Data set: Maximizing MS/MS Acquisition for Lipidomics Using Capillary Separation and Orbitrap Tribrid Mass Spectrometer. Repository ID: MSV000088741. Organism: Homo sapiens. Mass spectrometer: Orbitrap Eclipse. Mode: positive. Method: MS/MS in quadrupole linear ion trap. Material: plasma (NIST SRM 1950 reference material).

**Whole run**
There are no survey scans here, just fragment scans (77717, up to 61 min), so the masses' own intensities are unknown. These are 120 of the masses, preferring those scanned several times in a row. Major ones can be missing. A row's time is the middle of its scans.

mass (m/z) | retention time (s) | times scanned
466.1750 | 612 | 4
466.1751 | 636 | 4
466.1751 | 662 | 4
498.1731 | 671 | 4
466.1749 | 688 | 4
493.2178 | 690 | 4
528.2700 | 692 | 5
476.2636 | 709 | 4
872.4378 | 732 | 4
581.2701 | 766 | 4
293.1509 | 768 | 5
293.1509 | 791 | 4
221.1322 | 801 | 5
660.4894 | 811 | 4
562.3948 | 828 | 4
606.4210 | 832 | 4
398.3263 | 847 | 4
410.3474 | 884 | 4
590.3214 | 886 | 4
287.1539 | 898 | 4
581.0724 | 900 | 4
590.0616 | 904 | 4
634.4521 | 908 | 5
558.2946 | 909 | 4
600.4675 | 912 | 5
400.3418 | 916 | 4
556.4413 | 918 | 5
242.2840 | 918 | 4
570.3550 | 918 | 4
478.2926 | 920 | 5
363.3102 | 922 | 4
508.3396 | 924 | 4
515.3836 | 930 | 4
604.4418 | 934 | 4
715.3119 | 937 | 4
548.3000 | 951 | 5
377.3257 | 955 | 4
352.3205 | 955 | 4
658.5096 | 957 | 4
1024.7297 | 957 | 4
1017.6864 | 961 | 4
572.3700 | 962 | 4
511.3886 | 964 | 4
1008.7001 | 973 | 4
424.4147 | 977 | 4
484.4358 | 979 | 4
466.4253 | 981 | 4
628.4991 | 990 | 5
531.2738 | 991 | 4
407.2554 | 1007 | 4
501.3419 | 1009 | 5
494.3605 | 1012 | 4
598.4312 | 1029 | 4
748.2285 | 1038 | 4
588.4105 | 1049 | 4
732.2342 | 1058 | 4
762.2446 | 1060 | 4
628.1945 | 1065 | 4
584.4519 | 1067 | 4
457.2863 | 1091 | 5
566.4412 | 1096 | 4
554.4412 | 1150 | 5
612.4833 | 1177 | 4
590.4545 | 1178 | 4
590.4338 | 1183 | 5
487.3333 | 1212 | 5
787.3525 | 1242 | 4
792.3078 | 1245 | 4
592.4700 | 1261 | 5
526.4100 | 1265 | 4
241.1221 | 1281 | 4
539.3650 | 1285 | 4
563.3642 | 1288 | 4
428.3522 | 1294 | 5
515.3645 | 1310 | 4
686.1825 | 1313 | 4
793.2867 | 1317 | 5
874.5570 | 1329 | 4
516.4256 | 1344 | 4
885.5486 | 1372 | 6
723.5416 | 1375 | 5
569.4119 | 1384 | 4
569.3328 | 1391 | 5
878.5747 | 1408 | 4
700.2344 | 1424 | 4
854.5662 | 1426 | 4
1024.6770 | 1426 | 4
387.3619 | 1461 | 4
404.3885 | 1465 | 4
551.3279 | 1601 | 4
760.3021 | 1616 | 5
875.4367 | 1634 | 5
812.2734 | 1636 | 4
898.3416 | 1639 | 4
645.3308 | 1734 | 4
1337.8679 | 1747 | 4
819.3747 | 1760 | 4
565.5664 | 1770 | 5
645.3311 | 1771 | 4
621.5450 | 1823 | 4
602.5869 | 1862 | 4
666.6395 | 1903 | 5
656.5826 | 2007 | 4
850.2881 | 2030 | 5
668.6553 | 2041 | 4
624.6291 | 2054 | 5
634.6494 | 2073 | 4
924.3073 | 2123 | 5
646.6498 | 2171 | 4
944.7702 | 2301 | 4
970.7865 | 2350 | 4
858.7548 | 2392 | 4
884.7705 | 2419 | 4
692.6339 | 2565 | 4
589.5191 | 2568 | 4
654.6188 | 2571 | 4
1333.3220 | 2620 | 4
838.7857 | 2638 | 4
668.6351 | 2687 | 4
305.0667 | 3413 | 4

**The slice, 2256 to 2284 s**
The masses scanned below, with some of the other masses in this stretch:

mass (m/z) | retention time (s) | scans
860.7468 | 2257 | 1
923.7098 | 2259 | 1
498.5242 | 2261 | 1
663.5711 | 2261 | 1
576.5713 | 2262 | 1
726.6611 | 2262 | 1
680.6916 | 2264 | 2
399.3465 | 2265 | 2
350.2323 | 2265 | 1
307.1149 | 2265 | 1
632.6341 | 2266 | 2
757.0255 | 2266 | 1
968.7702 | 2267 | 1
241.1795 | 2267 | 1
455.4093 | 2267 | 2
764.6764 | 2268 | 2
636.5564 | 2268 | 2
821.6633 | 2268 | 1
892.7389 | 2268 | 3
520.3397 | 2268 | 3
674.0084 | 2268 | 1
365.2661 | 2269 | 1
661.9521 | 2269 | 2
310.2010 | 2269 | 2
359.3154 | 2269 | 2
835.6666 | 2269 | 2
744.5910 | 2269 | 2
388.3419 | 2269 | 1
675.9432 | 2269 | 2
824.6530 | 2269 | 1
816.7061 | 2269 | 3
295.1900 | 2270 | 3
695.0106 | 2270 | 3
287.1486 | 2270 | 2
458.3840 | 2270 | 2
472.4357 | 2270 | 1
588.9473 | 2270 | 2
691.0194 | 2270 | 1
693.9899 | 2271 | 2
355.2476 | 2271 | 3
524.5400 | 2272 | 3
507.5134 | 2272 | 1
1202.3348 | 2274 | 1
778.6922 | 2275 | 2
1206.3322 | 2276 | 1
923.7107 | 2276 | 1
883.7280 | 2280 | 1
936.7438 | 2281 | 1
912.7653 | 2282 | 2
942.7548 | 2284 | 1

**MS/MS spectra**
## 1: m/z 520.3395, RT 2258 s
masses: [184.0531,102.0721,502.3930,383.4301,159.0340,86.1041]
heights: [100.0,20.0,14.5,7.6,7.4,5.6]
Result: The ion is C26H51NO7P+. A better scan would help confirm this.

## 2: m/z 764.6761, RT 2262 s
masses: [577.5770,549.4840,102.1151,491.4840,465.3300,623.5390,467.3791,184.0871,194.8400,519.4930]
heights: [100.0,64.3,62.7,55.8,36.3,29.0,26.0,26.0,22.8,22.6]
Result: Best ion formula, uncertain: C47H90NO6+.

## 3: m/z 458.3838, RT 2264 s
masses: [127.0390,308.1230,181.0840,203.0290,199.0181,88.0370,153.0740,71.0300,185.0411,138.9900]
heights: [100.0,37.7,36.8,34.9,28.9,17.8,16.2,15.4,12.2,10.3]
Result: Best ion formula, uncertain: C26H52NO5+.

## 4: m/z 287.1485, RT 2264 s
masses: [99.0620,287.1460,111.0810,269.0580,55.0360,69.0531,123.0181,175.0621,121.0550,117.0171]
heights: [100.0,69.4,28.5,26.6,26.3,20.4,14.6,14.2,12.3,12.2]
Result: No confident formula. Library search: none.

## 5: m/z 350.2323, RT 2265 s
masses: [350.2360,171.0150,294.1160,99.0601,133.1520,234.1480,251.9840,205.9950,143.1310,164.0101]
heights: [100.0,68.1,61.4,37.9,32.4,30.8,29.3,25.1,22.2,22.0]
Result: No confident formula. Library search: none.

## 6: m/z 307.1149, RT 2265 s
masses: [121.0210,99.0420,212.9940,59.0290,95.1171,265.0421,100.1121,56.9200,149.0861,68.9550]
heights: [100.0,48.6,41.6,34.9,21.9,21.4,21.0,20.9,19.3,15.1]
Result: Best ion formula, uncertain: C14H20NaO6+. Another ion of the same compound would help confirm this. Some main peaks are unassigned, so the spectrum may be mixed.

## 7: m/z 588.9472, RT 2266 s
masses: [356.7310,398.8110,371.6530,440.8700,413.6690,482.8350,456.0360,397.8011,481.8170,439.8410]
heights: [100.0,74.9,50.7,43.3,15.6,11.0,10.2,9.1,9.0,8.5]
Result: Reads as inorganic or metal-containing ion.

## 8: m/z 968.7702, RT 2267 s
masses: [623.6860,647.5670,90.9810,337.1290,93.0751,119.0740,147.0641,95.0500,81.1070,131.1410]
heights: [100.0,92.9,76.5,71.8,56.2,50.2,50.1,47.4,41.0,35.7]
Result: Best ion formula, uncertain: C63H102NO6+. Some main peaks are unassigned, so the spectrum may be mixed.

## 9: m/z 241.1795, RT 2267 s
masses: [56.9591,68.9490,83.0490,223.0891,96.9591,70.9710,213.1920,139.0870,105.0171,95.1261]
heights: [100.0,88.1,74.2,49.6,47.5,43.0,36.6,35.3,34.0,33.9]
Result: No confident formula. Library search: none.

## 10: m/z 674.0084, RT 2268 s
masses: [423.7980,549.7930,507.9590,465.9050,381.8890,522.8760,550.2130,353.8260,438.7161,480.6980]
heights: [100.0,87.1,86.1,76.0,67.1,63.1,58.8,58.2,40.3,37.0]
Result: Reads as inorganic or metal-containing ion.

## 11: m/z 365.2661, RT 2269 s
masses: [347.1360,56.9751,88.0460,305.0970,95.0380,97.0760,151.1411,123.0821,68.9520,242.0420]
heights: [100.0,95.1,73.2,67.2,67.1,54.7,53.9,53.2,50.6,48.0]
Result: No confident formula. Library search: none.

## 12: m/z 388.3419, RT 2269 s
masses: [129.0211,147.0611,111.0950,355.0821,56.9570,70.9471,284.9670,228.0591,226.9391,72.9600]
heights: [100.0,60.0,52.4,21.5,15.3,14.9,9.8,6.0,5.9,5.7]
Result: Best ion formula, uncertain: C22H46NO4+. Some main peaks are unassigned, so the spectrum may be mixed.

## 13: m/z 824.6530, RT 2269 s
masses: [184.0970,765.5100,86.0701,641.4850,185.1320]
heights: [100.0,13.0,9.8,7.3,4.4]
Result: Tentatively the lipid PC 40:2 (C48H92NO8P, [M+H-H2O]+).
Peak assignments: 185.1320: C14H17+; 184.0970: C9H14NO3+

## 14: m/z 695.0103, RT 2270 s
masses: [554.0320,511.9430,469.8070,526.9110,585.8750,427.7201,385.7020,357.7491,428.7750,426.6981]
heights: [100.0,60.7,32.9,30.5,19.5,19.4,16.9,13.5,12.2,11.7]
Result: Reads as inorganic or metal-containing ion.

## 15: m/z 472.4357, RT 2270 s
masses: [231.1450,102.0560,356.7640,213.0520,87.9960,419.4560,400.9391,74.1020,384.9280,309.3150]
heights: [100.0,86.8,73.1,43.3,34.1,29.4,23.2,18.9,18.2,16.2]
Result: Best ion formula, uncertain: C28H58NO4+.

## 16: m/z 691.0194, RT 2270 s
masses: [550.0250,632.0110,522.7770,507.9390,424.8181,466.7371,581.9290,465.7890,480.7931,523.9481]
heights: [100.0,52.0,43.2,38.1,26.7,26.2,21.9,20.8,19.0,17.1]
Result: Reads as inorganic or metal-containing ion.

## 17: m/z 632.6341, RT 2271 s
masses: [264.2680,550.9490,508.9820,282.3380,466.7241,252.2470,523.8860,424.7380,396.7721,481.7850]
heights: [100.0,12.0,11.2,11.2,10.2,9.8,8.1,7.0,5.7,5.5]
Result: Lipid: Cer 18:1;O2/24:0 (C42H83NO3, [M+H-H2O]+).
Peak assignments: 264.2680: C18H34N+

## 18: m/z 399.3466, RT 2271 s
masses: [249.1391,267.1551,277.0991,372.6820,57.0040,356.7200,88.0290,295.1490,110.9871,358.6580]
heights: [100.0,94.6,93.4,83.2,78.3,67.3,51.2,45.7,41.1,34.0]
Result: Best ion formula, uncertain: C24H47O4+. Some main peaks are unassigned, so the spectrum may be mixed.

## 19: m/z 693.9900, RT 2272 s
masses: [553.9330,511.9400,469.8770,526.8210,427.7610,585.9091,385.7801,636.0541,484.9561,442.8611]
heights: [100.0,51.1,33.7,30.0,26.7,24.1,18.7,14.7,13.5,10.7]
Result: Reads as inorganic or metal-containing ion.

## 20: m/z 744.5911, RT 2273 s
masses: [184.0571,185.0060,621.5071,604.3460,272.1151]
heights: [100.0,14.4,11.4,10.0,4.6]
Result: Best ion formula, uncertain: C42H83NO7P+. Another ion of the same compound would help confirm this.

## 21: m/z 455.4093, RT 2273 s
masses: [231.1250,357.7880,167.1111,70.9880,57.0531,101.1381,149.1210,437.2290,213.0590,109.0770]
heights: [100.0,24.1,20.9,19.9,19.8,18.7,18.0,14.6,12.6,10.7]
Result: Best ion formula, uncertain: C28H55O4+. Another ion of the same compound would help confirm this. Some main peaks are unassigned, so the spectrum may be mixed.

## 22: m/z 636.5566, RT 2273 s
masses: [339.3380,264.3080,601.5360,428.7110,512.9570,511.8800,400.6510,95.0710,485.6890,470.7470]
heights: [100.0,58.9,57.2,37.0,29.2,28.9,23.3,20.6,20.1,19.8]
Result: Reads as inorganic or metal-containing ion.

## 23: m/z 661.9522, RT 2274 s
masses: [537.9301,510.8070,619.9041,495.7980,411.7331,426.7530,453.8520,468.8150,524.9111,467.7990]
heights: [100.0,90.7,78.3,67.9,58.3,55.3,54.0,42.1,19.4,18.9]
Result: Reads as inorganic or metal-containing ion.

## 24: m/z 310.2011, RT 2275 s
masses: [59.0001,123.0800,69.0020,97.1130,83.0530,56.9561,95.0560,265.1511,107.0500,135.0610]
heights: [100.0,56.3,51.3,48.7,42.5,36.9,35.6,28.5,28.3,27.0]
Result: Best ion formula, uncertain: C17H28NO4+. Some main peaks are unassigned, so the spectrum may be mixed.

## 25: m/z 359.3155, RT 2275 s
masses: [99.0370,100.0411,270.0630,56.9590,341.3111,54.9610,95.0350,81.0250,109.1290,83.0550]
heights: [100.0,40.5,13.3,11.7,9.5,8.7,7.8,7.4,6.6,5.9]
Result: No confident formula. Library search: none.

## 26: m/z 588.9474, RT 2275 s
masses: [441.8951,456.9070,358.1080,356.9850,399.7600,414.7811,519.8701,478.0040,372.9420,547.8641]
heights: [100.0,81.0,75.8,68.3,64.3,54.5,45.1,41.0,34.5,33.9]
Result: Reads as inorganic or metal-containing ion.

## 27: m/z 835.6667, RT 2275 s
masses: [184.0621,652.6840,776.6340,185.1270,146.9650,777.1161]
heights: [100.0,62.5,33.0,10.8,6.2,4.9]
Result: Likely the lipid SM 42:2;O2 (C47H93N2O6P, [M+Na]+). Another ion of the same compound would help confirm this.
Peak assignments: 185.1270: C9H17N2O2+

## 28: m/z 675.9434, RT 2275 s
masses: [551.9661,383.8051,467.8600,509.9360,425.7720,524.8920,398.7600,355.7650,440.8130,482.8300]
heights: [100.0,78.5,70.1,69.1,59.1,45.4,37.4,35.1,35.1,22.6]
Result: Reads as inorganic or metal-containing ion.

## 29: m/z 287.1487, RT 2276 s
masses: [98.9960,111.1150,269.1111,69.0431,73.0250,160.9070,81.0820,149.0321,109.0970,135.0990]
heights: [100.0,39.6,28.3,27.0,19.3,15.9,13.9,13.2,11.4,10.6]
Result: No confident formula. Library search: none.

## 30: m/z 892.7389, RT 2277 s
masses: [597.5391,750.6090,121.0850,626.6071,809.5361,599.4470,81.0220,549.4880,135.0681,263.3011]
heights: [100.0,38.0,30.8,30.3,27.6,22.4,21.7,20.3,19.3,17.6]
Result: The ion is C57H98NO6+.

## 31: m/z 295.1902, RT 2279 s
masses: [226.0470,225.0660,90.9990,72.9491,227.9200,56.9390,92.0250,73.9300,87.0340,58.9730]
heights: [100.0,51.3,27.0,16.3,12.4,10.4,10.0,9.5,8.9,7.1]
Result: Reads as siloxane background ion. A better scan would help confirm this.

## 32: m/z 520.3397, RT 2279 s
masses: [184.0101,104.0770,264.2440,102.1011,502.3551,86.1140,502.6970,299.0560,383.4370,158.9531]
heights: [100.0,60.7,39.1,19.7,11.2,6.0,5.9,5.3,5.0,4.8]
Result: The ion is C26H51NO7P+. A better scan would help confirm this. Some main peaks are unassigned, so the spectrum may be mixed.

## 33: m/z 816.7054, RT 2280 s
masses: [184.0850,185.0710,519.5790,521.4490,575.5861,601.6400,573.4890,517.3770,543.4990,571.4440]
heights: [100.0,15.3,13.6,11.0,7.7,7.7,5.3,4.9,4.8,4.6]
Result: Best ion formula, uncertain: C47H96N2O6P+. What was isolated is the M+1 isotope of that ion.

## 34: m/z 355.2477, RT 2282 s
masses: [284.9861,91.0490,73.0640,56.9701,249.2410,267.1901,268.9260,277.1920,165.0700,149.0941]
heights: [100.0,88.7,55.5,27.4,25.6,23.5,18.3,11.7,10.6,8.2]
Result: Best ion formula, uncertain: C20H35O5+. Another ion of the same compound would help confirm this. Some main peaks are unassigned, so the spectrum may be mixed.

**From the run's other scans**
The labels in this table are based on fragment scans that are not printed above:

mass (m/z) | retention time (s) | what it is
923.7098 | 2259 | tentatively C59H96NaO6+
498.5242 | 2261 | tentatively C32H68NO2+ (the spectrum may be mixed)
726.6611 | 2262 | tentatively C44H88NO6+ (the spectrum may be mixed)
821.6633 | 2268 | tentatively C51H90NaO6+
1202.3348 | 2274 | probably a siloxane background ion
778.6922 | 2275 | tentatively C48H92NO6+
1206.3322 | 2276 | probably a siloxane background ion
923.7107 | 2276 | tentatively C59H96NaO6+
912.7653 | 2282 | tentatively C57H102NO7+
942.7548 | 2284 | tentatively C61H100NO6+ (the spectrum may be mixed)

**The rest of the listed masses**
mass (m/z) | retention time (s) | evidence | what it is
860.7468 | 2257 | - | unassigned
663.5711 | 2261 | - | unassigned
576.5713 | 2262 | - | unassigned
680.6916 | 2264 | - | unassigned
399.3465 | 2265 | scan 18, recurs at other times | tentatively C24H47O4+ (the spectrum may be mixed) (perhaps background, or a peak's tail)
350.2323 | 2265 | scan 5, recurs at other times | unassigned (perhaps background, or a peak's tail)
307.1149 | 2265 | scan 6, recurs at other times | tentatively C14H20NaO6+ (the spectrum may be mixed) (perhaps background, or a peak's tail)
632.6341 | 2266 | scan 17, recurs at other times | Cer 18:1;O2/24:0, C42H83NO3 [M+H-H2O]+ (perhaps background, or a peak's tail)
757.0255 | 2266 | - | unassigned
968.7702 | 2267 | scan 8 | tentatively C63H102NO6+ (the spectrum may be mixed)
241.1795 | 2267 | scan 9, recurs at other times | unassigned (perhaps background, or a peak's tail)
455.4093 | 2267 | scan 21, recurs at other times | tentatively C28H55O4+ (the spectrum may be mixed) (perhaps background, or a peak's tail)
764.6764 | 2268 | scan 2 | tentatively C47H90NO6+
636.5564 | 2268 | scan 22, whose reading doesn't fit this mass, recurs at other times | unassigned (perhaps background, or a peak's tail)
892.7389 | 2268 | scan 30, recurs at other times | probably C57H98NO6+ (perhaps background, or a peak's tail)
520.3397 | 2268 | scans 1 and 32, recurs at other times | probably C26H51NO7P+ (perhaps background, or a peak's tail)
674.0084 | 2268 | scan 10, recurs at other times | probably an inorganic or metal-containing ion (perhaps background, or a peak's tail)
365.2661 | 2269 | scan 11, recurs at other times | unassigned (perhaps background, or a peak's tail)
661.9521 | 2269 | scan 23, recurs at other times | probably an inorganic or metal-containing ion (perhaps background, or a peak's tail)
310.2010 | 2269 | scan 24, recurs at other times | tentatively C17H28NO4+ (the spectrum may be mixed) (perhaps background, or a peak's tail)
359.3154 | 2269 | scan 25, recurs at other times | unassigned (perhaps background, or a peak's tail)
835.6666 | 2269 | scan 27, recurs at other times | likely SM 42:2;O2, C47H93N2O6P [M+Na]+ (perhaps background, or a peak's tail)
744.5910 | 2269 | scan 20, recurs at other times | tentatively C42H83NO7P+ (perhaps background, or a peak's tail)
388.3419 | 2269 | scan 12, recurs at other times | tentatively C22H46NO4+ (the spectrum may be mixed) (perhaps background, or a peak's tail)
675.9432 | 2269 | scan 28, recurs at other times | probably an inorganic or metal-containing ion (perhaps background, or a peak's tail)
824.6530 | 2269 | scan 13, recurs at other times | tentatively PC 40:2, C48H92NO8P [M+H-H2O]+ (perhaps background, or a peak's tail)
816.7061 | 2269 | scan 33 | perhaps an isotope peak of C47H96N2O6P+
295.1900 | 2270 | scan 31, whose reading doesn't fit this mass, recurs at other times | unassigned (perhaps background, or a peak's tail)
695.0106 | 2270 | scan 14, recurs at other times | probably an inorganic or metal-containing ion (perhaps background, or a peak's tail)
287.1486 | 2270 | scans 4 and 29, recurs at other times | unassigned (perhaps background, or a peak's tail)
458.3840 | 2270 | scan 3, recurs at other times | tentatively C26H52NO5+ (perhaps background, or a peak's tail)
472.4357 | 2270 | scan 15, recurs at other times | tentatively C28H58NO4+ (perhaps background, or a peak's tail)
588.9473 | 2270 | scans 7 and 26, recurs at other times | probably an inorganic or metal-containing ion (perhaps background, or a peak's tail)
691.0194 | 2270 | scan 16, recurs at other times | probably an inorganic or metal-containing ion (perhaps background, or a peak's tail)
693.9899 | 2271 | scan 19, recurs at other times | probably an inorganic or metal-containing ion (perhaps background, or a peak's tail)
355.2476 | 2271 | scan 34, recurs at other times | tentatively C20H35O5+ (the spectrum may be mixed) (perhaps background, or a peak's tail)
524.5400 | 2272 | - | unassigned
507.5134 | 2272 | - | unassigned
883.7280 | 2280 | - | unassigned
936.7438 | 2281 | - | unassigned